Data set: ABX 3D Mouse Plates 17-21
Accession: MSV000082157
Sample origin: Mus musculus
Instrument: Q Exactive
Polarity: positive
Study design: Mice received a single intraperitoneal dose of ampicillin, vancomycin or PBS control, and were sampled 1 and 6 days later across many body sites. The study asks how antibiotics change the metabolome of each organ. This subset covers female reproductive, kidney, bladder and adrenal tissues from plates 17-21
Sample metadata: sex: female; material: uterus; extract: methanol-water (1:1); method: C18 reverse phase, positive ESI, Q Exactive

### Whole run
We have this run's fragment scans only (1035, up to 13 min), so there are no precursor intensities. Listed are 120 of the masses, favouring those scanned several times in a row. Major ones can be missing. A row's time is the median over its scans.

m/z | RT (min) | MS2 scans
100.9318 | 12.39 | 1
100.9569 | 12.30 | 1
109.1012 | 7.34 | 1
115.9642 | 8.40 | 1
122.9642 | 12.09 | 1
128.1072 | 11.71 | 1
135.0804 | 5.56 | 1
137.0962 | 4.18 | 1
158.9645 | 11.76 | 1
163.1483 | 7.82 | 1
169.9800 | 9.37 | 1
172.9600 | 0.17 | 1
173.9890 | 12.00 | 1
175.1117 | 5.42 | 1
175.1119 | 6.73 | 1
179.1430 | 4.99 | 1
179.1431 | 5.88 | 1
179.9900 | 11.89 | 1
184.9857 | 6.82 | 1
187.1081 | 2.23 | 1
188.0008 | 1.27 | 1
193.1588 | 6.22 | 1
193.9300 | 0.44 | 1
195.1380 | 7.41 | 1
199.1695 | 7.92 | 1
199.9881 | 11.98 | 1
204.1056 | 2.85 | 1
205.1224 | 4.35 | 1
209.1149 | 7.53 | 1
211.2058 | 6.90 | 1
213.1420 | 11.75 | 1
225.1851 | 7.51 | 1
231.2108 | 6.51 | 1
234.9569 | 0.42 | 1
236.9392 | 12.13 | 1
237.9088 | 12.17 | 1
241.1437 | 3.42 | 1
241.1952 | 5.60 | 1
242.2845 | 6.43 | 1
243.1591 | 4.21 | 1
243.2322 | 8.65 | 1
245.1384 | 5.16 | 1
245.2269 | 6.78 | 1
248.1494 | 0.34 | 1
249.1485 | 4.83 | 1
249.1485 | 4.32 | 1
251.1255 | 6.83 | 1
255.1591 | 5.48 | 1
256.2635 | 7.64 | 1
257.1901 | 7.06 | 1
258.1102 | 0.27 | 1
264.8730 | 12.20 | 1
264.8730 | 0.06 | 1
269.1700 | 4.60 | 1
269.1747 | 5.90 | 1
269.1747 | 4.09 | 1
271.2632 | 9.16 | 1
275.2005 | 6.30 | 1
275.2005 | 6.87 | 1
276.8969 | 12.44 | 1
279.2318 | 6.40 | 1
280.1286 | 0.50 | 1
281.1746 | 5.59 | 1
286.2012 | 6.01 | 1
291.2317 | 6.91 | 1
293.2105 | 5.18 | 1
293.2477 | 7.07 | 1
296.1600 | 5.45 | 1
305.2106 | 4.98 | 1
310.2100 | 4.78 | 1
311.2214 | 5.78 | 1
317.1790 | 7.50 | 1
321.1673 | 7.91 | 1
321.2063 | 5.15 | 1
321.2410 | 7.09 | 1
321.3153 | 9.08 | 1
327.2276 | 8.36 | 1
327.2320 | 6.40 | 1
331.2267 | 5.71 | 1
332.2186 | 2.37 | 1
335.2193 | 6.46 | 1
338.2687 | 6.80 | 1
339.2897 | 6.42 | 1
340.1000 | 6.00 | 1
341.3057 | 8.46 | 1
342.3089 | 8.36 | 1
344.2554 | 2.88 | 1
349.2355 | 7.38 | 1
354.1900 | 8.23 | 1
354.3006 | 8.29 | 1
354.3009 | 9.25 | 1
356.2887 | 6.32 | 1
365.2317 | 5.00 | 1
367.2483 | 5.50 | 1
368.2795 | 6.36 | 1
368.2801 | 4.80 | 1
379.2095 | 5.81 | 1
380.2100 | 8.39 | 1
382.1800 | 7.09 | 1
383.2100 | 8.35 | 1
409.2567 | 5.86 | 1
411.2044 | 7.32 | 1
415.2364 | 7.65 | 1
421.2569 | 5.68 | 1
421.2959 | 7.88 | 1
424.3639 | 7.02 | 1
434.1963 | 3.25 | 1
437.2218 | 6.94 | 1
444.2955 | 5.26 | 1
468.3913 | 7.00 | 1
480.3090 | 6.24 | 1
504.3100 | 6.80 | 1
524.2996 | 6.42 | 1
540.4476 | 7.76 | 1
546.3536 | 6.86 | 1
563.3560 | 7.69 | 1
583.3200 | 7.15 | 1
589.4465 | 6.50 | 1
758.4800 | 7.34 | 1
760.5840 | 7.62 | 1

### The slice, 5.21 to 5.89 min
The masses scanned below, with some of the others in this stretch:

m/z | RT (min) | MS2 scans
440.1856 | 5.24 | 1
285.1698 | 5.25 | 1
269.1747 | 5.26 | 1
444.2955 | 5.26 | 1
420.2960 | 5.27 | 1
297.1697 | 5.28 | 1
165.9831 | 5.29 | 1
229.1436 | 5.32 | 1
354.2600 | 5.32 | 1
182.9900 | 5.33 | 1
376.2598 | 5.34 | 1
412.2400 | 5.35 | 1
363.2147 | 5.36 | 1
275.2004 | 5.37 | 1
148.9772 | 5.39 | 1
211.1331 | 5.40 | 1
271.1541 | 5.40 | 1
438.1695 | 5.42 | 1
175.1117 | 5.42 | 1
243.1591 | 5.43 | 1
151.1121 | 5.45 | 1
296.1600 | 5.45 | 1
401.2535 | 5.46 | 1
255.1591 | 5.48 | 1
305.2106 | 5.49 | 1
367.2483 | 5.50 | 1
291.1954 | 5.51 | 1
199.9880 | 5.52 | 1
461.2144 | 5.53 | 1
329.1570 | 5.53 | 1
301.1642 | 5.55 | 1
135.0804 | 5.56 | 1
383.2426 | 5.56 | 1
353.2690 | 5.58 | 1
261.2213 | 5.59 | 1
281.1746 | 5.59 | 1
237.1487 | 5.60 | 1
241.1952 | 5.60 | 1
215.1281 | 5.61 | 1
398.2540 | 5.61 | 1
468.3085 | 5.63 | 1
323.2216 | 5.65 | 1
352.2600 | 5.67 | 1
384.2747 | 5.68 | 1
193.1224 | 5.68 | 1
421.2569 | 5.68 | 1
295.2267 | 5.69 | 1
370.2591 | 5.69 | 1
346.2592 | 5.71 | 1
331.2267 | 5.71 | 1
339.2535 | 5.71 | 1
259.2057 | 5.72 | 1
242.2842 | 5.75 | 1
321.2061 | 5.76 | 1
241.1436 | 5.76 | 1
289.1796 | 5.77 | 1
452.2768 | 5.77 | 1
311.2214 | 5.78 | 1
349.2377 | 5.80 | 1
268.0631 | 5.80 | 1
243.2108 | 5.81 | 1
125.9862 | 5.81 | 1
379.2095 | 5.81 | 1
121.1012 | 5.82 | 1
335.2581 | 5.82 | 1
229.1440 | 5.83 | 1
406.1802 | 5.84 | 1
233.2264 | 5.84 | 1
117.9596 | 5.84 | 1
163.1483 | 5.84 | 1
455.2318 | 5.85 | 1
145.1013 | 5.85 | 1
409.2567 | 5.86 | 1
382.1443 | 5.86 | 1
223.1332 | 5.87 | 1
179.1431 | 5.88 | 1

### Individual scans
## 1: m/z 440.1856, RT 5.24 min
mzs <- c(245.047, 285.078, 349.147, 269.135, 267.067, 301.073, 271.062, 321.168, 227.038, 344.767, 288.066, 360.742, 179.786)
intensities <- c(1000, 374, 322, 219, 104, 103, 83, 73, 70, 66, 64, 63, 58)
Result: Candidate ion formulas, none certain: C20H30N3O6S+, score 0.40.

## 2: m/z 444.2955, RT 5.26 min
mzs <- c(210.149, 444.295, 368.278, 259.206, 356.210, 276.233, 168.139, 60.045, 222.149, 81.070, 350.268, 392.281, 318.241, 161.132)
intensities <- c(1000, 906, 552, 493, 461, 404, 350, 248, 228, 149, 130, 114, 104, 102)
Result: Fragments with one fitting formula: 168.139 C10H18NO+, 161.132 C12H17+, 81.070 C6H9+, 60.045 C2H6NO+.

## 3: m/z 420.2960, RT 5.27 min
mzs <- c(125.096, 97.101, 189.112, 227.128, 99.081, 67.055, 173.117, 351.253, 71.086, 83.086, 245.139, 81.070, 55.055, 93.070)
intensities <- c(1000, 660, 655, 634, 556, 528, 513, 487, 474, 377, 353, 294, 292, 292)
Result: Ion C21H42NO7+, likely [M+NH4]+ of C21H38O7; structure open. Confidence 0.87.
Fragment ions:
55.055 C4H7+
67.055 C5H7+
71.086 C5H11+
81.070 C6H9+
83.086 C6H11+
93.070 C7H9+
97.101 C7H13+
99.081 C6H11O+
125.096 C8H13O+
173.117 C9H17O3+
189.112 C9H17O4+
227.128 C12H19O4+
245.139 C12H21O5+ (loss of C9H21NO2)

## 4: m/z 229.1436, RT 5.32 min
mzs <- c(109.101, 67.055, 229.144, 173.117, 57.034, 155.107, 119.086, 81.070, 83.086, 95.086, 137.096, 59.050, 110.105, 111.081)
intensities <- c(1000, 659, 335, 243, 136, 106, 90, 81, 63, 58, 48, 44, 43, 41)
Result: Ion C12H21O4+, likely [M+H]+ of C12H20O4; structure open. Confidence 0.96.
Fragment ions:
57.034 C3H5O+ (loss of C9H16O3)
59.050 C3H7O+ (loss of C9H14O3)
67.055 C5H7+ (loss of C7H14O4)
81.070 C6H9+ (loss of C6H12O4)
83.086 C6H11+ (loss of C6H10O4)
95.086 C7H11+ (loss of C5H10O4)
109.101 C8H13+ (loss of C4H8O4)
111.081 C7H11O+ (loss of C5H10O3)
119.086 C9H11+
137.096 C9H13O+ (loss of C3H8O3)
155.107 C9H15O2+ (loss of C3H6O2)
173.117 C9H17O3+ (loss of C3H4O)
229.144 precursor

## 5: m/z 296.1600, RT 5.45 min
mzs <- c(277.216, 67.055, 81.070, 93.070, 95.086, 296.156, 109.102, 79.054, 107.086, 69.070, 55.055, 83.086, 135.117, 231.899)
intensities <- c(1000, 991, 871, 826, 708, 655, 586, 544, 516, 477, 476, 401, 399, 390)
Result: Fragments with one fitting formula: 135.117 C10H15+, 109.102 C8H13+, 107.086 C8H11+, 95.086 C7H11+, 93.070 C7H9+, 83.086 C6H11+, 81.070 C6H9+, 79.054 C6H7+, 69.070 C5H9+, 67.055 C5H7+, 55.055 C4H7+.

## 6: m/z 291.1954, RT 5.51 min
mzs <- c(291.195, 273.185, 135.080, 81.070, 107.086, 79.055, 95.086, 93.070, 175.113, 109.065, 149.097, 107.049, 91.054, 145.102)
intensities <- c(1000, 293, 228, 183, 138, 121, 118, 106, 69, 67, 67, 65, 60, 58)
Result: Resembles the [M+H-2H2O]+ spectrum of FA 18:2;O3 (m/z 293.2111); the precursor differs by -H2. That gives C18H27O3+. The scaffold is a hypothesis.
Fragment ions:
79.055 C6H7+
81.070 C6H9+
91.054 C7H7+
93.070 C7H9+ (loss of C11H18O3)
95.086 C7H11+ (loss of C11H16O3)
107.049 C7H7O+ (loss of C11H20O2)
107.086 C8H11+ (loss of C10H16O3)
109.065 C7H9O+ (loss of C11H18O2)
135.080 C9H11O+ (loss of C9H16O2)
145.102 C11H13+ (loss of C7H14O3)
149.097 C10H13O+ (loss of C8H14O2)
273.185 C18H25O2+ (loss of H2O)
291.195 precursor

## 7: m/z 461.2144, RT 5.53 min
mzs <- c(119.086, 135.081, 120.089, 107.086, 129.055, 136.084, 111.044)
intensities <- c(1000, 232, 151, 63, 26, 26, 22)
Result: Fragments with one fitting formula: 135.081 C9H11O+, 119.086 C9H11+, 107.086 C8H11+.

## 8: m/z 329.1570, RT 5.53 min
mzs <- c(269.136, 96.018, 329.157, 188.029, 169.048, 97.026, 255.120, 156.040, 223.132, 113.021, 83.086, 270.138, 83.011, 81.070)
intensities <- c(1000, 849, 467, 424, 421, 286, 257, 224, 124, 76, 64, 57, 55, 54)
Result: Losses from the precursor: C2H4O2 to 269.136. Fragments with one fitting formula: 83.086 C6H11+, 81.070 C6H9+. Candidate ion formulas, none certain: C14H26NaO7+, score 0.20.

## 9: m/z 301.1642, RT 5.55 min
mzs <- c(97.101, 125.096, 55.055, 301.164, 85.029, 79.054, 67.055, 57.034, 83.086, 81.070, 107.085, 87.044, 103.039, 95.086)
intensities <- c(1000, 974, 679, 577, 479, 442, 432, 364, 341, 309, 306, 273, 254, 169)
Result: Ion C15H25O6+, likely [M+H]+ of C15H24O6; structure open. Confidence 0.80.
Ranked candidates for C15H24O6 [M+H]+:
51% bis(oxiran-2-ylmethyl) nonanedioate, O=C(CCCCCCCC(=O)OCC1CO1)OCC1CO1
49% not listed
Fragment ions:
55.055 C4H7+
57.034 C3H5O+
67.055 C5H7+
79.054 C6H7+
81.070 C6H9+
83.086 C6H11+
85.029 C4H5O2+
87.044 C4H7O2+
95.086 C7H11+
97.101 C7H13+
103.039 C4H7O3+ (loss of C11H18O3)
107.085 C8H11+ (loss of C7H14O6)
125.096 C8H13O+ (loss of C7H12O5)
301.164 precursor

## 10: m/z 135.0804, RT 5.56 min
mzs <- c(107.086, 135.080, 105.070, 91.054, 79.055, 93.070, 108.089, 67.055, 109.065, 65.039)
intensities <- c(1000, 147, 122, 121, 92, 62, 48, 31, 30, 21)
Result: Ion formula C9H11O+; adduct and structure open. Confidence 1.00. Likely class: Benzene and substituted derivatives.
Fragment ions:
79.055 C6H7+ (loss of C3H4O)
91.054 C7H7+ (loss of C2H4O)
93.070 C7H9+ (loss of C2H2O)
105.070 C8H9+ (loss of CH2O)
107.086 C8H11+ (loss of CO)
135.080 precursor

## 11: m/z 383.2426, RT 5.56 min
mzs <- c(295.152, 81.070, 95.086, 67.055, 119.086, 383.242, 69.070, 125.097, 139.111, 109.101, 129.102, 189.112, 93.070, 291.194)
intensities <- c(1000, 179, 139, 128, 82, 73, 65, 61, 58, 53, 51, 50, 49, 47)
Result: Tentative composition C21H35O6+. This ion alone may not settle the call.

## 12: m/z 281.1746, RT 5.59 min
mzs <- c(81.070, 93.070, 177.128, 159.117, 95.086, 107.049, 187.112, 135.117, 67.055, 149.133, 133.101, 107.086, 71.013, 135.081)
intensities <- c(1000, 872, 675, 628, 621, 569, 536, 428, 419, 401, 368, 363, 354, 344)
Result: Ion formula C16H25O4+; adduct and structure open. Confidence 0.99.
Ranked candidates for C16H24O4 [M+H]+:
14% CC1CCCC=CC2CC(O)CC2C(O)C=CC(=O)O1
3% C#CCCCCCCCCC1C(=O)OC(C)(C)OC1=O (in silico)
83% not listed
Fragment ions:
67.055 C5H7+
71.013 C3H3O2+
81.070 C6H9+
93.070 C7H9+ (loss of C9H16O4)
95.086 C7H11+ (loss of C9H14O4)
107.049 C7H7O+ (loss of C9H18O3)
107.086 C8H11+ (loss of C8H14O4)
133.101 C10H13+ (loss of C6H12O4)
135.081 C9H11O+ (loss of C7H14O3)
135.117 C10H15+ (loss of C6H10O4)
149.133 C11H17+ (loss of C5H8O4)
159.117 C12H15+ (loss of C4H10O4)
177.128 C12H17O+ (loss of C4H8O3)
187.112 C13H15O+

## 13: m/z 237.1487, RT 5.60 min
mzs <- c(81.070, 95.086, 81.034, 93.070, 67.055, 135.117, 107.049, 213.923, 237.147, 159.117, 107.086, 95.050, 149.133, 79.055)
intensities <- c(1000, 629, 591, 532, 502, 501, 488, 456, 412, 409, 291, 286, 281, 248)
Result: Ion formula C14H21O3+; adduct and structure open. Confidence 0.99.
Fragment ions:
67.055 C5H7+ (loss of C9H14O3)
79.055 C6H7+ (loss of C8H14O3)
81.034 C5H5O+ (loss of C9H16O2)
81.070 C6H9+ (loss of C8H12O3)
93.070 C7H9+ (loss of C7H12O3)
95.050 C6H7O+ (loss of C8H14O2)
95.086 C7H11+ (loss of C7H10O3)
107.049 C7H7O+ (loss of C7H14O2)
107.086 C8H11+ (loss of C6H10O3)
135.117 C10H15+ (loss of C4H6O3)
149.133 C11H17+ (loss of C3H4O3)
159.117 C12H15+ (loss of C2H6O3)
237.147 precursor

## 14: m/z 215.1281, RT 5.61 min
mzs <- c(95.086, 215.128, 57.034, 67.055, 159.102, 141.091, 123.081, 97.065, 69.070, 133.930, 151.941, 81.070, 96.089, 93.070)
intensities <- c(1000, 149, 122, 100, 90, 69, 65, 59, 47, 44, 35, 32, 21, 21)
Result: Ion C11H19O4+, likely [M+H]+ of C11H18O4; structure open. Confidence 0.88.
Fragment ions:
57.034 C3H5O+ (loss of C8H14O3)
67.055 C5H7+ (loss of C6H12O4)
69.070 C5H9+ (loss of C6H10O4)
95.086 C7H11+ (loss of C4H8O4)
97.065 C6H9O+ (loss of C5H10O3)
123.081 C8H11O+ (loss of C3H8O3)
141.091 C8H13O2+ (loss of C3H6O2)
159.102 C8H15O3+ (loss of C3H4O)
215.128 precursor

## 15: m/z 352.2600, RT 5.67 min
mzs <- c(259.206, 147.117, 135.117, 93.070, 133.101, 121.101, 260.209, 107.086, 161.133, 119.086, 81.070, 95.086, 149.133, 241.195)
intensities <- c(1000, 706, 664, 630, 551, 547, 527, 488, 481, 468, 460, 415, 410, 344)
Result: Candidate ion formulas, none certain: C19H34N3O3+, score 0.81. The first would be C19H33N3O3 as [M+H]+. If C19H34N3O3+: assigned ions: 259.206 C18H27O+, 241.195 C18H25+, 161.133 C12H17+, 149.133 C11H17+, 147.117 C11H15+, 135.117 C10H15+, 133.101 C10H13+, 121.101 C9H13+, 119.086 C9H11+, 107.086 C8H11+, 95.086 C7H11+, 93.070 C7H9+, 81.070 C6H9+.

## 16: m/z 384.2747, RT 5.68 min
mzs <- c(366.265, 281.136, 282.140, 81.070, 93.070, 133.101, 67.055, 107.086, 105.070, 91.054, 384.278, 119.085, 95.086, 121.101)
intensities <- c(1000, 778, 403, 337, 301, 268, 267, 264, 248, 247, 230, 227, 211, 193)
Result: Tentative composition C21H38NO5+. Confidence 0.85.
Fragment ions:
67.055 C5H7+
81.070 C6H9+
91.054 C7H7+
93.070 C7H9+
95.086 C7H11+
105.070 C8H9+
107.086 C8H11+
119.085 C9H11+
121.101 C9H13+
133.101 C10H13+
366.265 C21H36NO4+ (loss of H2O)
384.278 precursor

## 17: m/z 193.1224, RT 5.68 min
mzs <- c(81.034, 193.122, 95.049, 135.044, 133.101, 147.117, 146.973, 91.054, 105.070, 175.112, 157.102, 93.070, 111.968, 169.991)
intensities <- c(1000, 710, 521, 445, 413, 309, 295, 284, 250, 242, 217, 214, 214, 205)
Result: Ion formula C12H17O2+; adduct and structure open. Confidence 0.98.
Fragment ions:
81.034 C5H5O+ (loss of C7H12O)
91.054 C7H7+ (loss of C5H10O2)
93.070 C7H9+ (loss of C5H8O2)
95.049 C6H7O+ (loss of C6H10O)
105.070 C8H9+ (loss of C4H8O2)
133.101 C10H13+ (loss of C2H4O2)
135.044 C8H7O2+ (loss of C4H10)
147.117 C11H15+ (loss of CH2O2)
157.102 C12H13+ (loss of 2 H2O)
175.112 C12H15O+ (loss of H2O)
193.122 precursor

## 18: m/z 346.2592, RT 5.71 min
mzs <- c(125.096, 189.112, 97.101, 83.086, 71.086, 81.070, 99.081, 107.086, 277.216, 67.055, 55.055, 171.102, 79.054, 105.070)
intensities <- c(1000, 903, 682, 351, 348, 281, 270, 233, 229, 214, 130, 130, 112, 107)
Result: Ion formula C18H36NO5+; adduct and structure open. Confidence 0.91.
Fragment ions:
55.055 C4H7+
67.055 C5H7+
71.086 C5H11+
79.054 C6H7+
81.070 C6H9+
83.086 C6H11+
97.101 C7H13+
99.081 C6H11O+
105.070 C8H9+
107.086 C8H11+
125.096 C8H13O+
171.102 C9H15O3+ (loss of C9H21NO2)
189.112 C9H17O4+ (loss of C9H19NO)

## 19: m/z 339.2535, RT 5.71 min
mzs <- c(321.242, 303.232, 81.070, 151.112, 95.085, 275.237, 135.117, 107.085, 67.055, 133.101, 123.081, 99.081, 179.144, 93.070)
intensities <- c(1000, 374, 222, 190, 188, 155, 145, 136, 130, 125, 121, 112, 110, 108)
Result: Ion C20H35O4+, likely [M+H]+ of C20H34O4; structure open. Confidence 0.77.
Fragment ions:
67.055 C5H7+
81.070 C6H9+
93.070 C7H9+
95.085 C7H11+
99.081 C6H11O+
107.085 C8H11+
123.081 C8H11O+
133.101 C10H13+
135.117 C10H15+
151.112 C10H15O+ (loss of C10H20O3)
179.144 C12H19O+ (loss of C8H16O3)
275.237 C19H31O+ (loss of CH2O2 + H2O)
303.232 C20H31O2+ (loss of 2 H2O)
321.242 C20H33O3+ (loss of H2O)

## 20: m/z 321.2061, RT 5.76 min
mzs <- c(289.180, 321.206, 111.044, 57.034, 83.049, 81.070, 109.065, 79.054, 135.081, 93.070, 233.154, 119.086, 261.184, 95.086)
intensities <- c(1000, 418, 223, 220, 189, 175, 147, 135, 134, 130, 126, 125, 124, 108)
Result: Ion formula C19H29O4+; adduct and structure open. Confidence 1.00.
Ranked candidates for C19H28O4 [M+H]+:
11% CCC(=O)C=CC1=C(CCCCCCCC(=O)OC)C(=O)CC1
8% CCC1=C(C=CC(=O)CCCCCCCC(=O)OC)CCC1=O
81% not listed
Fragment ions:
57.034 C3H5O+
79.054 C6H7+
81.070 C6H9+
83.049 C5H7O+
93.070 C7H9+
95.086 C7H11+
109.065 C7H9O+
111.044 C6H7O2+
119.086 C9H11+
135.081 C9H11O+ (loss of C10H18O3)
233.154 C15H21O2+ (loss of C4H8O2)
261.184 C17H25O2+ (loss of C2H4O2)
289.180 C18H25O3+ (loss of CH4O)
321.206 precursor

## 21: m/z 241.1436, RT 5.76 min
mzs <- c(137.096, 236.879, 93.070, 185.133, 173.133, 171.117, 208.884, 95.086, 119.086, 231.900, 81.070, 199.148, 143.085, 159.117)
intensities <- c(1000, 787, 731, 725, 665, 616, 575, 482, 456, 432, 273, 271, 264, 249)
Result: Ion C13H21O4+, likely [M+H]+ of C13H20O4; structure open. Confidence 0.85.
Fragment ions:
81.070 C6H9+ (loss of C7H12O4)
93.070 C7H9+ (loss of C6H12O4)
95.086 C7H11+ (loss of C6H10O4)
119.086 C9H11+ (loss of C4H10O4)
137.096 C9H13O+ (loss of C4H8O3)
143.085 C11H11+
159.117 C12H15+

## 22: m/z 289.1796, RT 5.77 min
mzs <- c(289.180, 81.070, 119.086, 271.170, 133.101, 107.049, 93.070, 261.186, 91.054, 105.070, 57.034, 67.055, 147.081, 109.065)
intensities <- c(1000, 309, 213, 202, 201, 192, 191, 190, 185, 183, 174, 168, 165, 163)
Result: Ion formula C18H25O3+; adduct and structure open. Confidence 1.00.
Fragment ions:
57.034 C3H5O+
67.055 C5H7+
81.070 C6H9+
91.054 C7H7+ (loss of C11H18O3)
93.070 C7H9+ (loss of C11H16O3)
105.070 C8H9+ (loss of C10H16O3)
107.049 C7H7O+ (loss of C11H18O2)
109.065 C7H9O+ (loss of C11H16O2)
119.086 C9H11+ (loss of C9H14O3)
133.101 C10H13+ (loss of C8H12O3)
147.081 C10H11O+ (loss of C8H14O2)
261.186 C17H25O2+ (loss of CO)
271.170 C18H23O2+ (loss of H2O)
289.180 precursor

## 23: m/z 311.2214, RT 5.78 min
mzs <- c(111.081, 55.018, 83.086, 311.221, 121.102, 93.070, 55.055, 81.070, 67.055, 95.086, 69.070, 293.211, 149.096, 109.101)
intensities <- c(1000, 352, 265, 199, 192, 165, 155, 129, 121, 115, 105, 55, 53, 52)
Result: Ion formula C18H31O4+; adduct and structure open. Confidence 0.99.
Fragment ions:
55.018 C3H3O+
55.055 C4H7+
67.055 C5H7+
69.070 C5H9+
81.070 C6H9+
83.086 C6H11+
93.070 C7H9+
95.086 C7H11+
109.101 C8H13+
111.081 C7H11O+
121.102 C9H13+ (loss of C9H18O4)
149.096 C10H13O+ (loss of C8H18O3)
293.211 C18H29O3+ (loss of H2O)
311.221 precursor

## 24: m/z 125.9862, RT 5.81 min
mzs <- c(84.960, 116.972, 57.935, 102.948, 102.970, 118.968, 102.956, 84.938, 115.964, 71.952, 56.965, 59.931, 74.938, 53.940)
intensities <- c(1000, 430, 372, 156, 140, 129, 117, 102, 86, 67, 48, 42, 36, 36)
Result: Reads as inorganic or metal-containing ion. Confidence 0.80.

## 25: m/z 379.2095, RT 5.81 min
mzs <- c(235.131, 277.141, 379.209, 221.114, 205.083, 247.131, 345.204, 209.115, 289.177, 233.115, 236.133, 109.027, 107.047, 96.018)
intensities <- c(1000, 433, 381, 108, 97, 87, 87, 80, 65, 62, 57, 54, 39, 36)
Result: Ion C19H32NaO6+, likely [M+Na]+ of C19H32O6; structure open. A better scan would help confirm this. Confidence 0.77.
Fragment ions:
109.027 C4H6NaO2+
205.083 C10H14NaO3+ (loss of C9H18O3)
209.115 C10H18NaO3+ (loss of C9H14O3)
233.115 C12H18NaO3+ (loss of C7H14O3)
235.131 C12H20NaO3+ (loss of C7H12O3)
247.131 C13H20NaO3+ (loss of C6H12O3)
277.141 C14H22NaO4+ (loss of C5H10O2)
289.177 C16H26NaO3+ (loss of C3H6O3)
379.209 precursor

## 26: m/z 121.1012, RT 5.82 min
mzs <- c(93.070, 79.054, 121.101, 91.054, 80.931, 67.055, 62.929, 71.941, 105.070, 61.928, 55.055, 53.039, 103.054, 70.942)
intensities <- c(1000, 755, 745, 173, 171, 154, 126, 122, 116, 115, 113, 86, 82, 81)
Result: Ion formula C9H13+; adduct and structure open. May be an in-source fragment. Confidence 1.00.
Fragment ions:
53.039 C4H5+ (loss of C5H8)
55.055 C4H7+ (loss of C5H6)
67.055 C5H7+ (loss of C4H6)
79.054 C6H7+ (loss of C3H6)
91.054 C7H7+ (loss of C2H6)
93.070 C7H9+ (loss of C2H4)
105.070 C8H9+ (loss of CH4)
121.101 precursor

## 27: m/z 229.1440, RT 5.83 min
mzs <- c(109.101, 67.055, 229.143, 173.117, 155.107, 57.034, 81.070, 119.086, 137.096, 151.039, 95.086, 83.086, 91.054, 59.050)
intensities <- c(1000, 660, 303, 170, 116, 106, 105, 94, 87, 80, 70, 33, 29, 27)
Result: Ion C12H21O4+, likely [M+H]+ of C12H20O4; structure open. Confidence 0.95.
Fragment ions:
57.034 C3H5O+ (loss of C9H16O3)
67.055 C5H7+ (loss of C7H14O4)
81.070 C6H9+ (loss of C6H12O4)
95.086 C7H11+ (loss of C5H10O4)
109.101 C8H13+ (loss of C4H8O4)
119.086 C9H11+
137.096 C9H13O+ (loss of C3H8O3)
155.107 C9H15O2+ (loss of C3H6O2)
173.117 C9H17O3+ (loss of C3H4O)
229.143 precursor

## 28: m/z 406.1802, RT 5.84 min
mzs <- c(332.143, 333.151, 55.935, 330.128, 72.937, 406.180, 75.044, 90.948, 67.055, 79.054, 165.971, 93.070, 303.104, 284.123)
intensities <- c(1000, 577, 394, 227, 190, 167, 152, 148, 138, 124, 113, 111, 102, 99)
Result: Reads as iron adduct ion (FeC18H37NO3Cl+). Confidence 0.54.

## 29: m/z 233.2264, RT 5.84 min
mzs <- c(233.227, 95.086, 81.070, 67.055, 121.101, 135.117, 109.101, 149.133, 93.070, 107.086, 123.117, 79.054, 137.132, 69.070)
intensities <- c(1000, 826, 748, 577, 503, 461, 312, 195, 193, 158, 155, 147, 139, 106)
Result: Ion formula C17H29+; adduct and structure open. Confidence 1.00.
Fragment ions:
67.055 C5H7+ (loss of C12H22)
69.070 C5H9+ (loss of C12H20)
79.054 C6H7+ (loss of C11H22)
81.070 C6H9+ (loss of C11H20)
93.070 C7H9+ (loss of C10H20)
95.086 C7H11+ (loss of C10H18)
107.086 C8H11+ (loss of C9H18)
109.101 C8H13+ (loss of C9H16)
121.101 C9H13+ (loss of C8H16)
123.117 C9H15+ (loss of C8H14)
135.117 C10H15+ (loss of C7H14)
137.132 C10H17+ (loss of C7H12)
149.133 C11H17+ (loss of C6H12)
233.227 precursor

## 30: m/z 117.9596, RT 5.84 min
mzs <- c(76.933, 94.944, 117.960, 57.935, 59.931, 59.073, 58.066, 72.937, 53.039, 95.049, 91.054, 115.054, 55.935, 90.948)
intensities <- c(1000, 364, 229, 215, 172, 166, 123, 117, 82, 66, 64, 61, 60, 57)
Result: Reads as inorganic or metal-containing ion. Confidence 0.80.

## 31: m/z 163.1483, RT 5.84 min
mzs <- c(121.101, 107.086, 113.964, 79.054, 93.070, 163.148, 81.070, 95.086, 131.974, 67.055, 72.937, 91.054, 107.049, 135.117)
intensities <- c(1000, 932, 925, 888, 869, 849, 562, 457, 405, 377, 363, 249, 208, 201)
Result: Ion formula C12H19+; adduct and structure open. Confidence 0.99.
Fragment ions:
67.055 C5H7+ (loss of C7H12)
79.054 C6H7+ (loss of C6H12)
81.070 C6H9+ (loss of C6H10)
91.054 C7H7+ (loss of C5H12)
93.070 C7H9+ (loss of C5H10)
95.086 C7H11+ (loss of C5H8)
107.086 C8H11+ (loss of C4H8)
121.101 C9H13+ (loss of C3H6)
135.117 C10H15+ (loss of C2H4)
163.148 precursor

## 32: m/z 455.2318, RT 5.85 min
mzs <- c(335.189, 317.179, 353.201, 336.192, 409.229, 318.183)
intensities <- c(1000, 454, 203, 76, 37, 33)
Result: Candidate ion formulas, none certain: C29H31N2O3+, score 0.24.

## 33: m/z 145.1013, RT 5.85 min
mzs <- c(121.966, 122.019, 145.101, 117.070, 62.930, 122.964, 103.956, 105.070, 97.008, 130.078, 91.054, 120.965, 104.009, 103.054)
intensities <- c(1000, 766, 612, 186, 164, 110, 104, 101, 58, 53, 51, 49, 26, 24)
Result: Tentative composition C11H13+. May be an in-source fragment. Much of the strong signal is not assigned to this ion.

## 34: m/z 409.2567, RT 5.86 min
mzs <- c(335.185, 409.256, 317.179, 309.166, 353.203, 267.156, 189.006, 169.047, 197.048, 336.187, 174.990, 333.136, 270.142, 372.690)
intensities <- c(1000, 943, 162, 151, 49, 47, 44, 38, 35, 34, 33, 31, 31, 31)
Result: Tentative composition C21H38NaO6+. A better scan would help confirm this.

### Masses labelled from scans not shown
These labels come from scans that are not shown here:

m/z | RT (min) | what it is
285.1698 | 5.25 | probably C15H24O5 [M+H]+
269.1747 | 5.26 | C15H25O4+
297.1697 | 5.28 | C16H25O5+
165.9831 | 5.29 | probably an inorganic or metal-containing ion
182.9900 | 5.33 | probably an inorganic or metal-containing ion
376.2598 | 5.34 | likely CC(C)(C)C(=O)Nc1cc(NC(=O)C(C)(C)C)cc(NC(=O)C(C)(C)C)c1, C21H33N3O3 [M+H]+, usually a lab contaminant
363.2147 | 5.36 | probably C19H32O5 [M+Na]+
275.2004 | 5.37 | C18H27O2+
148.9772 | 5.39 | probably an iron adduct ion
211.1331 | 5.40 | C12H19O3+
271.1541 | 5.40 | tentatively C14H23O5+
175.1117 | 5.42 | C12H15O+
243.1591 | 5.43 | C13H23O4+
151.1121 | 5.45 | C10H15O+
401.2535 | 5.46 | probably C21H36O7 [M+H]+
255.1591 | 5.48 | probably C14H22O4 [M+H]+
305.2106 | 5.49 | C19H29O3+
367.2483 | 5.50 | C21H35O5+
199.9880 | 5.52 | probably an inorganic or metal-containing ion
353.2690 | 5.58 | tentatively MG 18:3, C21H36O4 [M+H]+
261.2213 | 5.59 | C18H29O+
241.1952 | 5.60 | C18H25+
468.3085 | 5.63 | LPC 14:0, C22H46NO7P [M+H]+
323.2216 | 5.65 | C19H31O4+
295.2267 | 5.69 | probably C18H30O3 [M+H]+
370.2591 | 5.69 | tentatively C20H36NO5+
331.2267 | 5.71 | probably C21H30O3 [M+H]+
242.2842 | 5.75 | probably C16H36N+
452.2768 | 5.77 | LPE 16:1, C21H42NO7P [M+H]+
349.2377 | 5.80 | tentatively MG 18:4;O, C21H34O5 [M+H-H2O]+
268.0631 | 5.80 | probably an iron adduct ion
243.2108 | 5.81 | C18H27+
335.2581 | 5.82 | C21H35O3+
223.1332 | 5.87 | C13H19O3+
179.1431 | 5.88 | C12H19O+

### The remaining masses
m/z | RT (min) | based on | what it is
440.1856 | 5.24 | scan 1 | unlabelled
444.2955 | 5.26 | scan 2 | unlabelled
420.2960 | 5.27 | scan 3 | probably C21H38O7 [M+NH4]+
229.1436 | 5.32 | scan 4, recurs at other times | probably C12H20O4 [M+H]+ (perhaps background, or a peak's tail)
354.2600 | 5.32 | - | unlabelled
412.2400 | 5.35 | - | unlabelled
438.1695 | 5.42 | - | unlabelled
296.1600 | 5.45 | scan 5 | unlabelled
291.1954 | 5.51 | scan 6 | C18H27O3+
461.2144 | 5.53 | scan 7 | unlabelled
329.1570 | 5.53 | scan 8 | unlabelled
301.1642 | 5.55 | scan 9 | probably C15H24O6 [M+H]+
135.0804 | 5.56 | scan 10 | C9H11O+
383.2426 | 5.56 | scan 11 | tentatively C21H35O6+
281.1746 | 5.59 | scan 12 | C16H25O4+
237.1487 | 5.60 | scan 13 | C14H21O3+
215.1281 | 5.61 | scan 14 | probably C11H18O4 [M+H]+
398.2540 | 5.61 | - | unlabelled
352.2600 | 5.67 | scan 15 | unlabelled
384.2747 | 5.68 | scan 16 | tentatively C21H38NO5+
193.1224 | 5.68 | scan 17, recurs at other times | C12H17O2+ (perhaps background, or a peak's tail)
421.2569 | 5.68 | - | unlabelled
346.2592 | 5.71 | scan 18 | C18H36NO5+
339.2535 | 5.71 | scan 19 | probably C20H34O4 [M+H]+
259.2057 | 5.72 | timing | probably [M+H-2H2O]+ of the molecule that gives 295.2267 (C18H30O3)
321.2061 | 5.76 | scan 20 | C19H29O4+
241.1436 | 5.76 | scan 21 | probably C13H20O4 [M+H]+
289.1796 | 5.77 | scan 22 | C18H25O3+
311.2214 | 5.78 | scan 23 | C18H31O4+
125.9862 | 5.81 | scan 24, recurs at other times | probably an inorganic or metal-containing ion (perhaps background, or a peak's tail)
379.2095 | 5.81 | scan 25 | probably C19H32O6 [M+Na]+
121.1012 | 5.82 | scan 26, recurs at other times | C9H13+ (perhaps background, or a peak's tail)
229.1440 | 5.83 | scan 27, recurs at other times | probably C12H20O4 [M+H]+ (perhaps background, or a peak's tail)
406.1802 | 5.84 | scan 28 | probably an iron adduct ion
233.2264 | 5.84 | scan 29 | C17H29+
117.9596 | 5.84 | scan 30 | probably an inorganic or metal-containing ion
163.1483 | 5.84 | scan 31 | C12H19+
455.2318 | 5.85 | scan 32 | unlabelled
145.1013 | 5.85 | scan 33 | tentatively C11H13+ (the spectrum may be mixed)
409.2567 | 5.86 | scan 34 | tentatively C21H38NaO6+
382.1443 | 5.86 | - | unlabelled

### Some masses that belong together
- At 5.69 min, 2 masses probably come from one molecule, C18H30O3: 295.2267 [M+H]+ and 259.2057 [M+H-2H2O]+.